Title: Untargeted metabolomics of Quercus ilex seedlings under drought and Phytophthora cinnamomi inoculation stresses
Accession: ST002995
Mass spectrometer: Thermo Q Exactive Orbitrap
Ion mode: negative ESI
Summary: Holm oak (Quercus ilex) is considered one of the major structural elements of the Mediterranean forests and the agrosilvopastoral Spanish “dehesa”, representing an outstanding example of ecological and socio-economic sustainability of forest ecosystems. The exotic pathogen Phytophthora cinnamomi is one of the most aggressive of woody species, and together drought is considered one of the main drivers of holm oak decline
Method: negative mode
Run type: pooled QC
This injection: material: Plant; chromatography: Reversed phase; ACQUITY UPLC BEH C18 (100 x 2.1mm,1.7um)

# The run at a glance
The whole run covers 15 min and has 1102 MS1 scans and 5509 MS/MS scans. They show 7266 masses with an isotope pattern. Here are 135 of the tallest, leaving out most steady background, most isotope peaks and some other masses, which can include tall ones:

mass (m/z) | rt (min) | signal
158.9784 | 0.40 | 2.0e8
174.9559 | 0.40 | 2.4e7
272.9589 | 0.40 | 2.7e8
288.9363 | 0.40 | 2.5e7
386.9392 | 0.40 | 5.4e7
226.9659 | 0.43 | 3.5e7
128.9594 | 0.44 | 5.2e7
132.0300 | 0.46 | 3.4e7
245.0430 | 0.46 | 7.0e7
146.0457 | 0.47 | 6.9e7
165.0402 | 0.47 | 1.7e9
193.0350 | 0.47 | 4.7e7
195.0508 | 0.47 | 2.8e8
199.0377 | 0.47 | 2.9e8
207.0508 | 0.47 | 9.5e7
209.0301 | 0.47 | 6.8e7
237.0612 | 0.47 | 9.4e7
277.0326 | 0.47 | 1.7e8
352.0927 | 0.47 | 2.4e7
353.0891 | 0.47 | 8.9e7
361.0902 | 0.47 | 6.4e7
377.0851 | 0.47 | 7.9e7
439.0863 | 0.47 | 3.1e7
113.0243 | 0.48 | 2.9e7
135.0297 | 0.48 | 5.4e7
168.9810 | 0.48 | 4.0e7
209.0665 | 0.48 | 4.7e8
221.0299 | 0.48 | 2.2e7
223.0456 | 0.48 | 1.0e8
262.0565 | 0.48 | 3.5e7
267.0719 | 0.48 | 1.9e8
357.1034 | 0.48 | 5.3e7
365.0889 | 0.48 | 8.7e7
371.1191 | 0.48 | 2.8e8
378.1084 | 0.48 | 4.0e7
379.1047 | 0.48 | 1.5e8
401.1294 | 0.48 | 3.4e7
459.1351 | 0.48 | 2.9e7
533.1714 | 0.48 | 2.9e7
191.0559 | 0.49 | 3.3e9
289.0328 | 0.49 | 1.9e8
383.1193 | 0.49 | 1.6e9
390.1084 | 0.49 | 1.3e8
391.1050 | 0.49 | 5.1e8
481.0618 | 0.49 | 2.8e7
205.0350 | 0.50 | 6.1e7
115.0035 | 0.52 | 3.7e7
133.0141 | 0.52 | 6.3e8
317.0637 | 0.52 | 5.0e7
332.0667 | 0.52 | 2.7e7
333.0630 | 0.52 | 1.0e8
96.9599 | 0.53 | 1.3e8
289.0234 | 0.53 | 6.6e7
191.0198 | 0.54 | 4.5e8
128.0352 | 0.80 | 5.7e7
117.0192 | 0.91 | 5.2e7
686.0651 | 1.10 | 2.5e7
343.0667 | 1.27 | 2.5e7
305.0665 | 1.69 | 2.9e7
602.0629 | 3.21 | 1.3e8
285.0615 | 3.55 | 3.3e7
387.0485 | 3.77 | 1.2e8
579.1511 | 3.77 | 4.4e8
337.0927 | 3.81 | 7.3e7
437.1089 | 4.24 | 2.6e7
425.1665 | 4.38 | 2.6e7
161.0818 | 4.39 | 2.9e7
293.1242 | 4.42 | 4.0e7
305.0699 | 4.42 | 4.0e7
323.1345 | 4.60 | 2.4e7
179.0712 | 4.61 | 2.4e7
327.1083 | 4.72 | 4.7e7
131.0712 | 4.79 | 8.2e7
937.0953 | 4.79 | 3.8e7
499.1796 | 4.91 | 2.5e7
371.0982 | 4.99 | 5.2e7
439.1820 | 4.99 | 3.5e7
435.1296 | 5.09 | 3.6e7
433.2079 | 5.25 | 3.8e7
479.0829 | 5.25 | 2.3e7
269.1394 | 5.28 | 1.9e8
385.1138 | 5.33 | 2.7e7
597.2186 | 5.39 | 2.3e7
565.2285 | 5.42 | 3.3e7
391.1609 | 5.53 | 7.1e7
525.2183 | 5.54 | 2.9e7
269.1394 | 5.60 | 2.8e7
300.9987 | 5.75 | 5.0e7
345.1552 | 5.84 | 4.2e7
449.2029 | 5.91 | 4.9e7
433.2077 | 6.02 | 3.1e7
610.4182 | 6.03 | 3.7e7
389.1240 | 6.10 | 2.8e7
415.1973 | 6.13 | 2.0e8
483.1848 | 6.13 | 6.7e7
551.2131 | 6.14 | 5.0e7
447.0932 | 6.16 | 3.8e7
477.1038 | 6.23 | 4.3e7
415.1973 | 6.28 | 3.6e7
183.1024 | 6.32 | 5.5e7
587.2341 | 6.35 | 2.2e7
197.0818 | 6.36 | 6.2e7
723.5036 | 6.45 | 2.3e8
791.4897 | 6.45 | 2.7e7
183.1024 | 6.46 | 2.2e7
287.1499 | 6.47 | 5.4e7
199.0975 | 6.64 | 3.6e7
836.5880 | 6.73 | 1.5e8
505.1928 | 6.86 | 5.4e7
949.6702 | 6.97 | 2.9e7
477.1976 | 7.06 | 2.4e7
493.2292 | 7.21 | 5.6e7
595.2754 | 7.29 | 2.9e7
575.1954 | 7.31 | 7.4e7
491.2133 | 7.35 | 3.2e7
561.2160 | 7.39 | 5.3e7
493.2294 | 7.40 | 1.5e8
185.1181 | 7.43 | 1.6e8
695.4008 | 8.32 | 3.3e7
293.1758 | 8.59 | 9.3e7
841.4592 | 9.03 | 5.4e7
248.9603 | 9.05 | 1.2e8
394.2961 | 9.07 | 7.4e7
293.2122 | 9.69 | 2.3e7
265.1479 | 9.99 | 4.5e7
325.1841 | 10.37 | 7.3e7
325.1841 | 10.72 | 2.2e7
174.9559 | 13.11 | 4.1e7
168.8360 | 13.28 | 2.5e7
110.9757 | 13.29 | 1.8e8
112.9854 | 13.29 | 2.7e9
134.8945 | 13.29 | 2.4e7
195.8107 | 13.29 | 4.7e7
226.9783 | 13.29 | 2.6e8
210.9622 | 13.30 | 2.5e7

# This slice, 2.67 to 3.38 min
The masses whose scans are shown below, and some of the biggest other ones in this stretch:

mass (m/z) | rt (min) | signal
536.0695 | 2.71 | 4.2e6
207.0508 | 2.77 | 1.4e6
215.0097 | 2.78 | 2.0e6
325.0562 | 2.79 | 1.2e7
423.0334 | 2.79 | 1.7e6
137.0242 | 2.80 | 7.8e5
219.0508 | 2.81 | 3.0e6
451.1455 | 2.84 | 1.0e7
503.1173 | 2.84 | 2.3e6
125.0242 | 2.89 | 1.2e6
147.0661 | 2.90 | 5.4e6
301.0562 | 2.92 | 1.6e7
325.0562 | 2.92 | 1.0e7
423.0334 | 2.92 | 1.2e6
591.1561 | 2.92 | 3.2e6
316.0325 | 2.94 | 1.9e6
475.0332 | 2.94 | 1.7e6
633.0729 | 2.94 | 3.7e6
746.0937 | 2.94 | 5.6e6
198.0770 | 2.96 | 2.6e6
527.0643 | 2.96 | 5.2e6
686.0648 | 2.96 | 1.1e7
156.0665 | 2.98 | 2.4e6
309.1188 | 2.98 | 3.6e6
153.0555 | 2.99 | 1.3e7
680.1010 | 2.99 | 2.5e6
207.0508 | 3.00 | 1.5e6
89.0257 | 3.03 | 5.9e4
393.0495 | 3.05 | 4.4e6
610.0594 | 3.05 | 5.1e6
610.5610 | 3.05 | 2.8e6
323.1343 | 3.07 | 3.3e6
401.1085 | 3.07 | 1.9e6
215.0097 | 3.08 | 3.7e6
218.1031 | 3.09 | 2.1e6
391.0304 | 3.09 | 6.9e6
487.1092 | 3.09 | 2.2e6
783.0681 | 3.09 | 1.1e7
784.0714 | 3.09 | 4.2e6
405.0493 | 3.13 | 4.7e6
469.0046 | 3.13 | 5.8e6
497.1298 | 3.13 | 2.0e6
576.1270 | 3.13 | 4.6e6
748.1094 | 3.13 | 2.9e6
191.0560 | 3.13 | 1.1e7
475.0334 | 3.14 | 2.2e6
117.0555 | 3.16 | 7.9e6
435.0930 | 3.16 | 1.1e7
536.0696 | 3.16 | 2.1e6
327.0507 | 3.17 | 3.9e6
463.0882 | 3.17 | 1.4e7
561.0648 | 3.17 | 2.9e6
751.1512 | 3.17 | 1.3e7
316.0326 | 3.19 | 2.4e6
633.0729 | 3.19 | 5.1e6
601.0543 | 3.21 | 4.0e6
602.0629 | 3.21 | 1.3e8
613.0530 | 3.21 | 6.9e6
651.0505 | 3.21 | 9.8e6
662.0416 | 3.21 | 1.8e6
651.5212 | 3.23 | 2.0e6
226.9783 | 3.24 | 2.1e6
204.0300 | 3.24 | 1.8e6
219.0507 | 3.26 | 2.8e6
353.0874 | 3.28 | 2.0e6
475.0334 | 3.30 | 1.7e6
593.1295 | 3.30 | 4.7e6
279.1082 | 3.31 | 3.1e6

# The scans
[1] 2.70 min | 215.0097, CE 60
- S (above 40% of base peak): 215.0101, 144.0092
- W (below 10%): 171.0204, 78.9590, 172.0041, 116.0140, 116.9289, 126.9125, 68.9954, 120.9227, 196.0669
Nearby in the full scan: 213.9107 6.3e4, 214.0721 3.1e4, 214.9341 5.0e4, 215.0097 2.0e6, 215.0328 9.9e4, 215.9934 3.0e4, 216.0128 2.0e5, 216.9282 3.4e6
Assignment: Likely formula C10H4N2O4 ([M-H]-, ion C10H3N2O4-).
Ranked candidates for C10H4N2O4 [M-H]-: pyrrolo[3,4-f]isoindole-1,3,5,7-tetrone, O=c1[nH]c(=O)c2cc3c(=O)[nH]c(=O)c3cc12 (49%) | pyrrolo[3,4-e]isoindole-1,3,6,8-tetrone, O=c1[nH]c(=O)c2c1ccc1c(=O)[nH]c(=O)c12 (11%) | 3,5-diiminofuro[3,4-f][2]benzofuran-1,7-dione, N=c1oc(=O)c2cc3c(=O)oc(=N)c3cc12 (4%) | other (36%)

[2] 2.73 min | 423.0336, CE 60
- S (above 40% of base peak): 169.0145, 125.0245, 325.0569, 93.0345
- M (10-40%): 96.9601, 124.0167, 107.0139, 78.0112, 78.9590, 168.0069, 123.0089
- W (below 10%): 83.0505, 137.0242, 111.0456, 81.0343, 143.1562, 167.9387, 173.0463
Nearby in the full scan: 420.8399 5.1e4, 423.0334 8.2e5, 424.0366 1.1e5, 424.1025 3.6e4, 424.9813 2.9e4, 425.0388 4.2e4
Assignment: Likely formula C14H17O13P ([M-H]-, ion C14H16O13P-). Class: Organooxygen compounds.
Peaks: 78.9590: O3P- | 81.0343: C5H5O- | 83.0505: C5H7O- | 93.0345: C6H5O- | 111.0456: C6H7O2- | 124.0167: C6H4O3-• | 125.0245: C6H5O3- | 137.0242: C7H5O3- | 168.0069: C7H4O5-• | 169.0145: C7H5O5- | 173.0463: C7H9O5- | 325.0569: C14H13O9- (H3PO4 lost)

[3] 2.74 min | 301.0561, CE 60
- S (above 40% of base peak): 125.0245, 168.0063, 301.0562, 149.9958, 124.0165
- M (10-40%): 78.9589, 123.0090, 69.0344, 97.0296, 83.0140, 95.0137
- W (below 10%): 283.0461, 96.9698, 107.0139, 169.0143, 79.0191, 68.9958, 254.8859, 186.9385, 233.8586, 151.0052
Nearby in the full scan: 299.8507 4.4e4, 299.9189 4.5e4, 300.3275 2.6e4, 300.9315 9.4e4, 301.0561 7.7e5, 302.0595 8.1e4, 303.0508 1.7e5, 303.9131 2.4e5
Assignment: Likely formula C12H14O9 ([M-H]-, ion C12H13O9-).
Peaks: 69.0344: C4H5O- | 79.0191: C5H3O- | 83.0140: C4H3O2- | 95.0137: C5H3O2- | 97.0296: C5H5O2- | 124.0165: C6H4O3-• | 125.0245: C6H5O3- | 168.0063: C7H4O5-• | 169.0143: C7H5O5- | 283.0461: C12H11O8- (H2O lost) | 301.0562: C12H13O9- (precursor)

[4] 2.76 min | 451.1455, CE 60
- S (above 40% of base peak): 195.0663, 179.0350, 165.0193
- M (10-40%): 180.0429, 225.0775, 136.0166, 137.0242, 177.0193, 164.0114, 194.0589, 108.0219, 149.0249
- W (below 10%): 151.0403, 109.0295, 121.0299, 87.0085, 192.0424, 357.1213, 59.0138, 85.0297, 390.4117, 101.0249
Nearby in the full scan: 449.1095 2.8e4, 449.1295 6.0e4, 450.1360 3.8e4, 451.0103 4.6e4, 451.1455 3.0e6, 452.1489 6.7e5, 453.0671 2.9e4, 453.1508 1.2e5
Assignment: Ion formula C18H27O13-; adduct and structure open.
Peaks: 87.0085: C3H3O3- | 108.0219: C6H4O2-• | 109.0295: C6H5O2- | 121.0299: C7H5O2- | 136.0166: C7H4O3-• | 137.0242: C7H5O3- | 149.0249: C8H5O3- | 151.0403: C8H7O3- | 165.0193: C8H5O4- | 177.0193: C9H5O4- | 179.0350: C9H7O4- | 180.0429: C9H8O4-• | 194.0589: C10H10O4-• | 195.0663: C10H11O4- | 225.0775: C11H13O5-

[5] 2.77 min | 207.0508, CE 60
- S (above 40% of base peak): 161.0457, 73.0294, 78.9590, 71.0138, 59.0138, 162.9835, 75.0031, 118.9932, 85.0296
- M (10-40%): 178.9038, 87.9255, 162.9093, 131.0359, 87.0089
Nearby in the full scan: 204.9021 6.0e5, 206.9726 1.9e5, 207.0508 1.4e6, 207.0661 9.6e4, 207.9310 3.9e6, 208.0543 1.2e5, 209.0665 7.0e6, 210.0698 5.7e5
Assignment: Ion formula C7H11O7-; adduct and structure open.
Peaks: 59.0138: C2H3O2- | 71.0138: C3H3O2- | 73.0294: C3H5O2- | 85.0296: C4H5O2- | 87.0089: C3H3O3- | 131.0359: C5H7O4- (C2H4O3 lost) | 161.0457: C6H9O5- (CH2O2 lost)

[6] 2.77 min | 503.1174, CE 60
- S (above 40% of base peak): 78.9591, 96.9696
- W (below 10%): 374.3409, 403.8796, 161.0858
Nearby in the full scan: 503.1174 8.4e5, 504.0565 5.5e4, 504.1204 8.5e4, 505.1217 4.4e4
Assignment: Candidate ion formulas, none certain: C17H28O15P- 0.63. If right, neutral C17H29O15P, [M-H]-. Under C17H28O15P-: assigned product ions: 96.9696 H2O4P-, 78.9591 O3P-. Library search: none.

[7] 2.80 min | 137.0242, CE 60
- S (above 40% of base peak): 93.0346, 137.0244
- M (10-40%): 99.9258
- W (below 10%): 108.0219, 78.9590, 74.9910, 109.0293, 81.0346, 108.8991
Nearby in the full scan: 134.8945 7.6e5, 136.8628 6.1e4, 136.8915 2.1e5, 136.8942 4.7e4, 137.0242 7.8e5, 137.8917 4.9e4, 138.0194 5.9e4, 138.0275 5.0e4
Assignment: Ion formula C7H5O3-; adduct and structure open.
Peaks: 93.0346: C6H5O- (CO2 lost) | 109.0293: C6H5O2- (CO lost) | 137.0244: C7H5O3- (precursor)

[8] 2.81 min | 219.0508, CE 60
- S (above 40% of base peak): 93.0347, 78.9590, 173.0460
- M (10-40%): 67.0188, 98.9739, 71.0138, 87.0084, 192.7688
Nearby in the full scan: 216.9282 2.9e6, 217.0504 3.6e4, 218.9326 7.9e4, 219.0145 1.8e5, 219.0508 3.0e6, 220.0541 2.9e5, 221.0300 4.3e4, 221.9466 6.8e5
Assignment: Ion formula C8H11O7-; adduct and structure open. Class: Organooxygen compounds.
Peaks: 67.0188: C4H3O- | 71.0138: C3H3O2- | 87.0084: C3H3O3- | 93.0347: C6H5O- | 173.0460: C7H9O5- (CH2O2 lost)

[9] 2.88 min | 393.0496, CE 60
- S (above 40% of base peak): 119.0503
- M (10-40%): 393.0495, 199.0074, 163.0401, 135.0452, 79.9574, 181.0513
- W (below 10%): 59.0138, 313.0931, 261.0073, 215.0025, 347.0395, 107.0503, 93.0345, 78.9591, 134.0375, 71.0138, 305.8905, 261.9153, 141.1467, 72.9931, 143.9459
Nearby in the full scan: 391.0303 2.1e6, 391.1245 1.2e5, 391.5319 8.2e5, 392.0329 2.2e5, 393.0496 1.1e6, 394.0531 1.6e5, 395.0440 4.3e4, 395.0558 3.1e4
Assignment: Likely formula C14H18O11S ([M-H]-, ion C14H17O11S-).
Peaks: 59.0138: C2H3O2- | 93.0345: C6H5O- | 107.0503: C7H7O- | 119.0503: C8H7O- | 135.0452: C8H7O2- | 163.0401: C9H7O3- | 181.0513: C9H9O4- | 199.0074: C8H7O4S- | 215.0025: C8H7O5S- | 261.0073: C9H9O7S- | 313.0931: C14H17O8- (SO3 lost) | 393.0495: C14H17O11S- (precursor)

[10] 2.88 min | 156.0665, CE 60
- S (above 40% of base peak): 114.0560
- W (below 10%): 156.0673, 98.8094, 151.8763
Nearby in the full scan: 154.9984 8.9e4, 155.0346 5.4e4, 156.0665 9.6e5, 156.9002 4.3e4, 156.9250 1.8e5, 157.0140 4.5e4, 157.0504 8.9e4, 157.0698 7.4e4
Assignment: Likely formula C7H11NO3 ([M-H]-, ion C7H10NO3-). This scan alone may not settle the call.
Peaks: 114.0560: C5H8NO2- (C2H2O lost) | 156.0673: C7H10NO3- (precursor)
Ranked candidates for C7H11NO3 [M-H]-: N-acetylproline, CC(=O)N1CCCC1C(=O)O (43%) | other (57%)

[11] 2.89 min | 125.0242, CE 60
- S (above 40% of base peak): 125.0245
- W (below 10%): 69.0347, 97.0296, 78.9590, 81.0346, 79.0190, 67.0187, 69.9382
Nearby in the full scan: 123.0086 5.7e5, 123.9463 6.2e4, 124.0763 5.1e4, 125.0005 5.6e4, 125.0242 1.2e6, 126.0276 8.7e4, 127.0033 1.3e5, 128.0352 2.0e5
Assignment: Ion formula C6H5O3-; adduct and structure open. Class: Phenols. Possibly formed in the source.
Peaks: 67.0187: C4H3O- (C2H2O2 lost) | 69.0347: C4H5O- (C2O2 lost) | 79.0190: C5H3O- (CH2O2 lost) | 81.0346: C5H5O- (CO2 lost) | 97.0296: C5H5O2- (CO lost) | 125.0245: C6H5O3- (precursor)

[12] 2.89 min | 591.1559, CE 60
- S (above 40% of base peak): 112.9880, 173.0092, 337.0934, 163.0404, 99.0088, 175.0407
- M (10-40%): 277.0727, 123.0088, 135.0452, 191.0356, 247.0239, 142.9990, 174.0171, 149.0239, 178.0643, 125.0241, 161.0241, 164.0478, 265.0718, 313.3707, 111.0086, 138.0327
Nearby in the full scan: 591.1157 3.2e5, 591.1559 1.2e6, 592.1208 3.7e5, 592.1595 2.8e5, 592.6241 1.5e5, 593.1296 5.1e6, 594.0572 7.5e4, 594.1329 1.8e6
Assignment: Tentative composition C24H31O17-.
Peaks: 99.0088: C4H3O3- | 111.0086: C5H3O3- | 112.9880: C4HO4- | 125.0241: C6H5O3- | 135.0452: C8H7O2- | 138.0327: C7H6O3-• | 142.9990: C5H3O5- | 149.0239: C8H5O3- | 161.0241: C9H5O3- | 163.0404: C9H7O3- | 164.0478: C9H8O3-• | 173.0092: C6H5O6- | 174.0171: C6H6O6-• | 175.0407: C10H7O3- | 178.0643: C10H10O3-• | 191.0356: C10H7O4- | 247.0239: C12H7O6- | 265.0718: C13H13O6- | 277.0727: C14H13O6- | 337.0934: C16H17O8-

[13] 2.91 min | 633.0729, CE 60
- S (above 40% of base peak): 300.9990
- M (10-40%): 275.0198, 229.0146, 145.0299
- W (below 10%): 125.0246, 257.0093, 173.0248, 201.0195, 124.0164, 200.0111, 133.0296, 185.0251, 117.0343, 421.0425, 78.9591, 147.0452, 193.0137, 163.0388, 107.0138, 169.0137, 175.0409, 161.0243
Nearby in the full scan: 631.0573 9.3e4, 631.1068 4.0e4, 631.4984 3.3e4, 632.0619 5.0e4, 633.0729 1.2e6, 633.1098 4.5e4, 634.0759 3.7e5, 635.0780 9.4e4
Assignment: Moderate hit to Corilagin, O=C(OC1OC2COC(=O)c3cc(O)c(O)c(O)c3-c3c(cc(O)c(O)c3O)C(=O)OC(C2O)C1O)c1cc(O)c(O)c(O)c1; C27H22O18 as [M-H]-. The formula is firmer than the structure.
Peaks: 117.0343: C8H5O- | 125.0246: C6H5O3- | 133.0296: C8H5O2- | 145.0299: C9H5O2- | 147.0452: C9H7O2- | 161.0243: C9H5O3- | 169.0137: C7H5O5- | 175.0409: C10H7O3- | 275.0198: C13H7O7-

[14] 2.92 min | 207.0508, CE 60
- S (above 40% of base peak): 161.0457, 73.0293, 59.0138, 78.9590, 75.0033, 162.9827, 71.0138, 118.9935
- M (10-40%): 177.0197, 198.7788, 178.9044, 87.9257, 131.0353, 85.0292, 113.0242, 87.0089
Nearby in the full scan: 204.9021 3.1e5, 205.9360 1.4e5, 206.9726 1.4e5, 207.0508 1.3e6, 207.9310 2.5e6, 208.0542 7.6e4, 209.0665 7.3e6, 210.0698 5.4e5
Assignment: Ion formula C7H11O7-; adduct and structure open.
Peaks: 59.0138: C2H3O2- | 71.0138: C3H3O2- | 73.0293: C3H5O2- | 85.0292: C4H5O2- | 87.0089: C3H3O3- | 113.0242: C5H5O3- (C2H6O4 lost) | 131.0353: C5H7O4- (C2H4O3 lost) | 161.0457: C6H9O5- (CH2O2 lost)

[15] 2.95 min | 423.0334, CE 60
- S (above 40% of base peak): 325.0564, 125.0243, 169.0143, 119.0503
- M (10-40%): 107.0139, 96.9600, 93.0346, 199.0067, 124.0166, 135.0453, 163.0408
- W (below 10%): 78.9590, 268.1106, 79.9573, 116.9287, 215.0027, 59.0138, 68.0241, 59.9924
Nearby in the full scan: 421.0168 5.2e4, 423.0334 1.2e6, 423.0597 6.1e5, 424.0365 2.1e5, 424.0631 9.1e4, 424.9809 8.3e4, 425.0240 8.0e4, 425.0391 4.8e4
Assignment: Likely formula C14H17O13P ([M-H]-, ion C14H16O13P-). This scan alone may not settle the call.
Peaks: 59.0138: C2H3O2- | 78.9590: O3P- | 93.0346: C6H5O- | 119.0503: C8H7O- | 124.0166: C6H4O3-• | 125.0243: C6H5O3- | 135.0453: C8H7O2- | 163.0408: C9H7O3- | 169.0143: C7H5O5- | 325.0564: C14H13O9- (H3PO4 lost)

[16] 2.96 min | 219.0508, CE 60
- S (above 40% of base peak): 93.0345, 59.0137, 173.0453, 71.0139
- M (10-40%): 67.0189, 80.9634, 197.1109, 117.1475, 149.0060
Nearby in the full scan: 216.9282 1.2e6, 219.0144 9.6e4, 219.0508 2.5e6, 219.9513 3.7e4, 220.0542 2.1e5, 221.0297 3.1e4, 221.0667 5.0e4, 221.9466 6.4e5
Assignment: Ion formula C8H11O7-; adduct and structure open.
Peaks: 59.0137: C2H3O2- | 67.0189: C4H3O- | 71.0139: C3H3O2- | 93.0345: C6H5O- | 173.0453: C7H9O5- (CH2O2 lost)

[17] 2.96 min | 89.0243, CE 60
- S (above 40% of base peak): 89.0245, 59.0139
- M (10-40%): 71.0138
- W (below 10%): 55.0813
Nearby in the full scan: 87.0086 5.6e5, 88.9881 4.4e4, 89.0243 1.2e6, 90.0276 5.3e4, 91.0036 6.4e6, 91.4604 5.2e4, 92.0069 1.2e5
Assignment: Ion formula C3H5O3-; adduct and structure open. Possibly formed in the source.
Peaks: 59.0139: C2H3O2- (CH2O lost) | 71.0138: C3H3O2- (H2O lost) | 89.0245: C3H5O3- (precursor)

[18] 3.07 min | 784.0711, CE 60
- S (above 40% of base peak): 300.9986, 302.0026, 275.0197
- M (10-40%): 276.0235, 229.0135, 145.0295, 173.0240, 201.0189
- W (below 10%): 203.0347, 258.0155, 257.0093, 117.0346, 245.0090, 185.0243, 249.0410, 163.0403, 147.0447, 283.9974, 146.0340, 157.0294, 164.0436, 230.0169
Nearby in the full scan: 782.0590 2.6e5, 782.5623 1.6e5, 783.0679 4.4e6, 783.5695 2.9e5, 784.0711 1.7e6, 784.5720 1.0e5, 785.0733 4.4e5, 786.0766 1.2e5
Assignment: [M-H]- of C34H24O22; a weak lead is O=C1OC2C(O)OC3COC(=O)c4cc(O)c(O)c(O)c4-c4c(cc(O)c(O)c4O)C(=O)OC3C2OC(=O)c2cc(O)c(O)c(O)c2-c2cc1c(O)c(O)c2O or something close to it. The selected precursor is its M+1 isotope peak.

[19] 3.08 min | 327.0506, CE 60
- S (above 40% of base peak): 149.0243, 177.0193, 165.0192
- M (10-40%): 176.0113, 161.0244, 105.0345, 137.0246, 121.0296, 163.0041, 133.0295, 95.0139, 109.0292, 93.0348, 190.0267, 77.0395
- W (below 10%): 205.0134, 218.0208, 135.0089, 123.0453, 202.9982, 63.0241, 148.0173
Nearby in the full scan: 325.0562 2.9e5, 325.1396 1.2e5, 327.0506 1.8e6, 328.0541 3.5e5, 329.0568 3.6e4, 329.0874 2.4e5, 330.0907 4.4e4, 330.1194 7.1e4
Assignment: Ion formula C17H11O7-; adduct and structure open.
Peaks: 63.0241: C5H3- | 77.0395: C6H5- | 93.0348: C6H5O- | 95.0139: C5H3O2- | 105.0345: C7H5O- | 109.0292: C6H5O2- | 121.0296: C7H5O2- | 133.0295: C8H5O2- | 137.0246: C7H5O3- | 149.0243: C8H5O3- | 161.0244: C9H5O3- | 165.0192: C8H5O4- | 177.0193: C9H5O4- | 190.0267: C10H6O4-•

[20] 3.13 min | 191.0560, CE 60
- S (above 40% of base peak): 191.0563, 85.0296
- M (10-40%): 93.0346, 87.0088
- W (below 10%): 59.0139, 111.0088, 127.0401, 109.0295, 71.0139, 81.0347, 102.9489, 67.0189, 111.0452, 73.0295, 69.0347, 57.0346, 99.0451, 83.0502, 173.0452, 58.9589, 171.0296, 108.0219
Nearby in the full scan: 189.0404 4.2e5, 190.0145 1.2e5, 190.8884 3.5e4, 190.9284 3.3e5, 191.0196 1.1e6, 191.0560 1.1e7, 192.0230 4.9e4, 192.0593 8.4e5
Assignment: Neutral formula C7H12O6 ([M-H]-); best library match Quinic acid, SMILES O=C(O)C1(O)CC(O)C(O)C(O)C1. (Organic oxygen compounds > Organooxygen compounds).
Peaks: 57.0346: C3H5O- | 59.0139: C2H3O2- acetate or sugar cross-ring ion | 67.0189: C4H3O- | 69.0347: C4H5O- | 71.0139: C3H3O2- | 73.0295: C3H5O2- | 81.0347: C5H5O- | 83.0502: C5H7O- | 85.0296: C4H5O2- | 87.0088: C3H3O3- | 93.0346: C6H5O- | 99.0451: C5H7O2- (C2H4O4 lost) | 109.0295: C6H5O2- | 111.0452: C6H7O2- (CH4O4 lost) | 127.0401: C6H7O3- (CH2O2 + H2O lost) | 173.0452: C7H9O5- (H2O lost) | 191.0563: C7H11O6- (precursor)

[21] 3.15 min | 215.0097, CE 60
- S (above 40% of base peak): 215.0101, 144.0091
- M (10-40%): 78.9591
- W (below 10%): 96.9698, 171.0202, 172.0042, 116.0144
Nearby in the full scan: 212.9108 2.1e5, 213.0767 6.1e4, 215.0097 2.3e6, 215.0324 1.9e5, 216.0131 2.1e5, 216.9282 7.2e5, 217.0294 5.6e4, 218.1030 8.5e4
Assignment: Likely formula C10H4N2O4 ([M-H]-, ion C10H3N2O4-).
Ranked candidates for C10H4N2O4 [M-H]-: pyrrolo[3,4-f]isoindole-1,3,5,7-tetrone, O=c1[nH]c(=O)c2cc3c(=O)[nH]c(=O)c3cc12 (49%) | pyrrolo[3,4-e]isoindole-1,3,6,8-tetrone, O=c1[nH]c(=O)c2c1ccc1c(=O)[nH]c(=O)c12 (11%) | 3,5-diiminofuro[3,4-f][2]benzofuran-1,7-dione, N=c1oc(=O)c2cc3c(=O)oc(=N)c3cc12 (4%) | other (36%)

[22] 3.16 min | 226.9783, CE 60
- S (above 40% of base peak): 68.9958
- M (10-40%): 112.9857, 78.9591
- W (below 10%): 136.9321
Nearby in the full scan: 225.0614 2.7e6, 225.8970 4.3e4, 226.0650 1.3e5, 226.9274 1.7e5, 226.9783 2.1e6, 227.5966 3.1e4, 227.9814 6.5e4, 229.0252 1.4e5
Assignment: Ion formula C4HF6O4-; adduct and structure open. Class: Carboxylic acids and derivatives.
Peaks: 68.9958: CF3- | 112.9857: C2F3O2-

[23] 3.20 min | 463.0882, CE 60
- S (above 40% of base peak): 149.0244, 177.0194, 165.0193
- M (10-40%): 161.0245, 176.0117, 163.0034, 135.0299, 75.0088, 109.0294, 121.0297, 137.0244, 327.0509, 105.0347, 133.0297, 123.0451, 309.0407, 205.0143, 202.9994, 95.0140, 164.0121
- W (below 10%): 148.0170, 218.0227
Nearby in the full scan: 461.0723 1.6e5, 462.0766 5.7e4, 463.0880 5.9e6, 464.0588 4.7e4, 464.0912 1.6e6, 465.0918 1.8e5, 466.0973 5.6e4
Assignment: Likely formula C21H20O12 ([M-H]-, ion C21H19O12-).
Peaks: 75.0088: C2H3O3- | 95.0140: C5H3O2- | 105.0347: C7H5O- | 109.0294: C6H5O2- | 121.0297: C7H5O2- | 123.0451: C7H7O2- | 133.0297: C8H5O2- | 135.0299: C4H7O5- | 137.0244: C7H5O3- | 149.0244: C8H5O3- | 161.0245: C9H5O3- | 165.0193: C8H5O4- | 177.0194: C9H5O4- | 309.0407: C17H9O6- | 327.0509: C17H11O7-

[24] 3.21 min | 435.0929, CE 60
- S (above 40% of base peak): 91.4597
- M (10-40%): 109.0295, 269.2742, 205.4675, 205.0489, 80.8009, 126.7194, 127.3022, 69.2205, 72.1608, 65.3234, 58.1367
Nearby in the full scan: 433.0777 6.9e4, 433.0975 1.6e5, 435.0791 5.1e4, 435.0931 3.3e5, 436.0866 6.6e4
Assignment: Ion formula C20H19O11-; adduct and structure open. This scan alone may not settle the call. Some main peaks are unassigned, so the spectrum may be mixed.

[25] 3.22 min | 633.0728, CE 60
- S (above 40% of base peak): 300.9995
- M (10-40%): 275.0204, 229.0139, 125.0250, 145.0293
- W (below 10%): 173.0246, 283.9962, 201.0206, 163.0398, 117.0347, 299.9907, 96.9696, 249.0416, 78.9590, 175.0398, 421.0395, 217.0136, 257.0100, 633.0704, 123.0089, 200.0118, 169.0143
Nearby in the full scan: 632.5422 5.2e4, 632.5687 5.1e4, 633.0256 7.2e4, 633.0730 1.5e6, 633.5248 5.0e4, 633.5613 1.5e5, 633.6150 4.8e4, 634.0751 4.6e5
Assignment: Formula C27H22O18, ion [M-H]-. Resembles Corilagin (O=C(OC1OC2COC(=O)c3cc(O)c(O)c(O)c3-c3c(cc(O)c(O)c3O)C(=O)OC(C2O)C1O)c1cc(O)c(O)c(O)c1) but not peak for peak; possibly an isomer. (Tannins).
Peaks: 117.0347: C8H5O- | 125.0250: C6H5O3- | 145.0293: C9H5O2- | 163.0398: C9H7O3- | 169.0143: C7H5O5- | 175.0398: C10H7O3- | 275.0204: C13H7O7- | 633.0704: C27H21O18- (precursor)

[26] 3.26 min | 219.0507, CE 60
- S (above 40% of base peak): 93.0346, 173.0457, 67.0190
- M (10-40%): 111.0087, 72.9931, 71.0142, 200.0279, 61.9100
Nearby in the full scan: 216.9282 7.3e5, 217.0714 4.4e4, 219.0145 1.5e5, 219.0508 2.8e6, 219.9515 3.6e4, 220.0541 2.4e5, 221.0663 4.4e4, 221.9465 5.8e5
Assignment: Ion formula C8H11O7-; adduct and structure open.
Peaks: 67.0190: C4H3O- | 71.0142: C3H3O2- | 72.9931: C2HO3- | 93.0346: C6H5O- | 111.0087: C5H3O3- | 173.0457: C7H9O5- (CH2O2 lost)

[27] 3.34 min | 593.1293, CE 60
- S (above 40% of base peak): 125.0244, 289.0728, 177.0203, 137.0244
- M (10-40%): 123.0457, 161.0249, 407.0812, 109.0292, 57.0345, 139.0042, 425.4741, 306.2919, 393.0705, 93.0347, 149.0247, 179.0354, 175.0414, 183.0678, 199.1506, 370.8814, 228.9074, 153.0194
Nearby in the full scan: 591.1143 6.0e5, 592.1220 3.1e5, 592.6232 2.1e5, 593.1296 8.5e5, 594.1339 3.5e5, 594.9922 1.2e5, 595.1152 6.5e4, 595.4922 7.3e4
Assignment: Likely formula C30H26O13 ([M-H]-, ion C30H25O13-).
Peaks: 57.0345: C3H5O- | 93.0347: C6H5O- | 109.0292: C6H5O2- | 123.0457: C7H7O2- | 125.0244: C6H5O3- | 137.0244: C7H5O3- | 149.0247: C8H5O3- | 153.0194: C7H5O4- | 161.0249: C9H5O3- | 177.0203: C9H5O4- | 179.0354: C9H7O4- | 289.0728: C15H13O6-
Ranked candidates for C30H26O13 [M-H]-: Procyanidin, Oc1cc(O)c2c(c1)OC(c1ccc(O)c(O)c1)C(OC1(c3ccc(O)c(O)c3)Oc3cc(O)cc(O)c3C(O)C1O)C2 (32%) | other (68%)

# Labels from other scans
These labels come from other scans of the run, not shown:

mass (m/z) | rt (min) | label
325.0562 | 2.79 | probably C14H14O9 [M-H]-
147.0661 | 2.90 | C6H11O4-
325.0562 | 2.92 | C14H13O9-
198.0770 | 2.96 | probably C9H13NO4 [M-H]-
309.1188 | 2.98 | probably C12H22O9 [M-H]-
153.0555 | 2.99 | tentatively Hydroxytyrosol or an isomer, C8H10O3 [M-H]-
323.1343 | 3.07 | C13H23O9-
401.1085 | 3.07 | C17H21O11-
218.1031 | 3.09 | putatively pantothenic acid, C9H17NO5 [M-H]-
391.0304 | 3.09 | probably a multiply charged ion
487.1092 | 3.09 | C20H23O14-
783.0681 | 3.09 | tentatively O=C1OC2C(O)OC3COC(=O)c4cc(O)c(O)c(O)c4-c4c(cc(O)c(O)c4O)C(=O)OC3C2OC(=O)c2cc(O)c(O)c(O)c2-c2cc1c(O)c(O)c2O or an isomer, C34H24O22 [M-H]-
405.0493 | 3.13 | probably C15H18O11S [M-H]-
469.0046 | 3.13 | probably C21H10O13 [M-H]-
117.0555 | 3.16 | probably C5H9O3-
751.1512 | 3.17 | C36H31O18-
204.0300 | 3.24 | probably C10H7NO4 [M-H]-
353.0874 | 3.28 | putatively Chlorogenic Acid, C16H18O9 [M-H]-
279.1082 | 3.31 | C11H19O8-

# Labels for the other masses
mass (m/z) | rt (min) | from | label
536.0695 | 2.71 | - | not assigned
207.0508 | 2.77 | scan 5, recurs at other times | C7H11O7- (perhaps background, or a peak's tail)
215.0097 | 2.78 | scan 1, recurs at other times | probably C10H4N2O4 [M-H]- (perhaps background, or a peak's tail)
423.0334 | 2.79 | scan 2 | probably C14H17O13P [M-H]-
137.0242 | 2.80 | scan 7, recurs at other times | C7H5O3- (perhaps background, or a peak's tail)
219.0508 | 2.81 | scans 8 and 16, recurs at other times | C8H11O7- (perhaps background, or a peak's tail)
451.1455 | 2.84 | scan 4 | C18H27O13-
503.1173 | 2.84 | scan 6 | not assigned
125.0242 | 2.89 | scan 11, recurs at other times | C6H5O3- (perhaps background, or a peak's tail)
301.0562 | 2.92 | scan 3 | probably C12H14O9 [M-H]-
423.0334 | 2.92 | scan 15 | probably C14H17O13P [M-H]-
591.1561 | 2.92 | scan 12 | tentatively C24H31O17-
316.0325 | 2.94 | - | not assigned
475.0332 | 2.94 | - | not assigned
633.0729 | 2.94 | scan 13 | tentatively Corilagin or an isomer, C27H22O18 [M-H]-
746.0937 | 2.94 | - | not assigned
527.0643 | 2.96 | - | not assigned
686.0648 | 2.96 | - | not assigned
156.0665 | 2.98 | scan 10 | probably C7H11NO3 [M-H]-
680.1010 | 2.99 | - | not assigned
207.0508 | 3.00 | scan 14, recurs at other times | C7H11O7- (perhaps background, or a peak's tail)
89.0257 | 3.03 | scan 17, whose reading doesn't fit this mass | not assigned
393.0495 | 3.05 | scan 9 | probably C14H18O11S [M-H]-
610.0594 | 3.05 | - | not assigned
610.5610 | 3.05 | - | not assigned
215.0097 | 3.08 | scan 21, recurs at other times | probably C10H4N2O4 [M-H]- (perhaps background, or a peak's tail)
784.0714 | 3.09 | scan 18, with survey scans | probably an isotope peak of 783.0681
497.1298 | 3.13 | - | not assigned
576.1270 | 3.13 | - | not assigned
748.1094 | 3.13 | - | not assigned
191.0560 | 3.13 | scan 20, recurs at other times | putatively Quinic acid, C7H12O6 [M-H]- (perhaps background, or a peak's tail)
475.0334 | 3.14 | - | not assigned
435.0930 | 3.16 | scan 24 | probably C20H19O11- (the spectrum may be mixed)
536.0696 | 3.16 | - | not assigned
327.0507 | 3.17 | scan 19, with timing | C17H11O7-, probably an in-source fragment of the molecule that gives 463.0882 (C21H20O12)
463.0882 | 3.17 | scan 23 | probably C21H20O12 [M-H]-
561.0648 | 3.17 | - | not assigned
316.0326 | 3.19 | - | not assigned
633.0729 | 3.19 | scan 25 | tentatively Corilagin or an isomer, C27H22O18 [M-H]-
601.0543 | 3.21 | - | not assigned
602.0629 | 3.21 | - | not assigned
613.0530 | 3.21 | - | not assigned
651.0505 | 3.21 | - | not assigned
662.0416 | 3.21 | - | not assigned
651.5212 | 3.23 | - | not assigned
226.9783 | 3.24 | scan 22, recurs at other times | C4HF6O4- (perhaps background, or a peak's tail)
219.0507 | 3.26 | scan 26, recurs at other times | C8H11O7- (perhaps background, or a peak's tail)
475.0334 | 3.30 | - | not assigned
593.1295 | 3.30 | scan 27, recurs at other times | probably C30H26O13 [M-H]- (perhaps background, or a peak's tail)

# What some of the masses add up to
- At 3.17 min, 2 masses probably come from one molecule, C21H20O12: 463.0882 [M-H]- and 327.0507 fragment.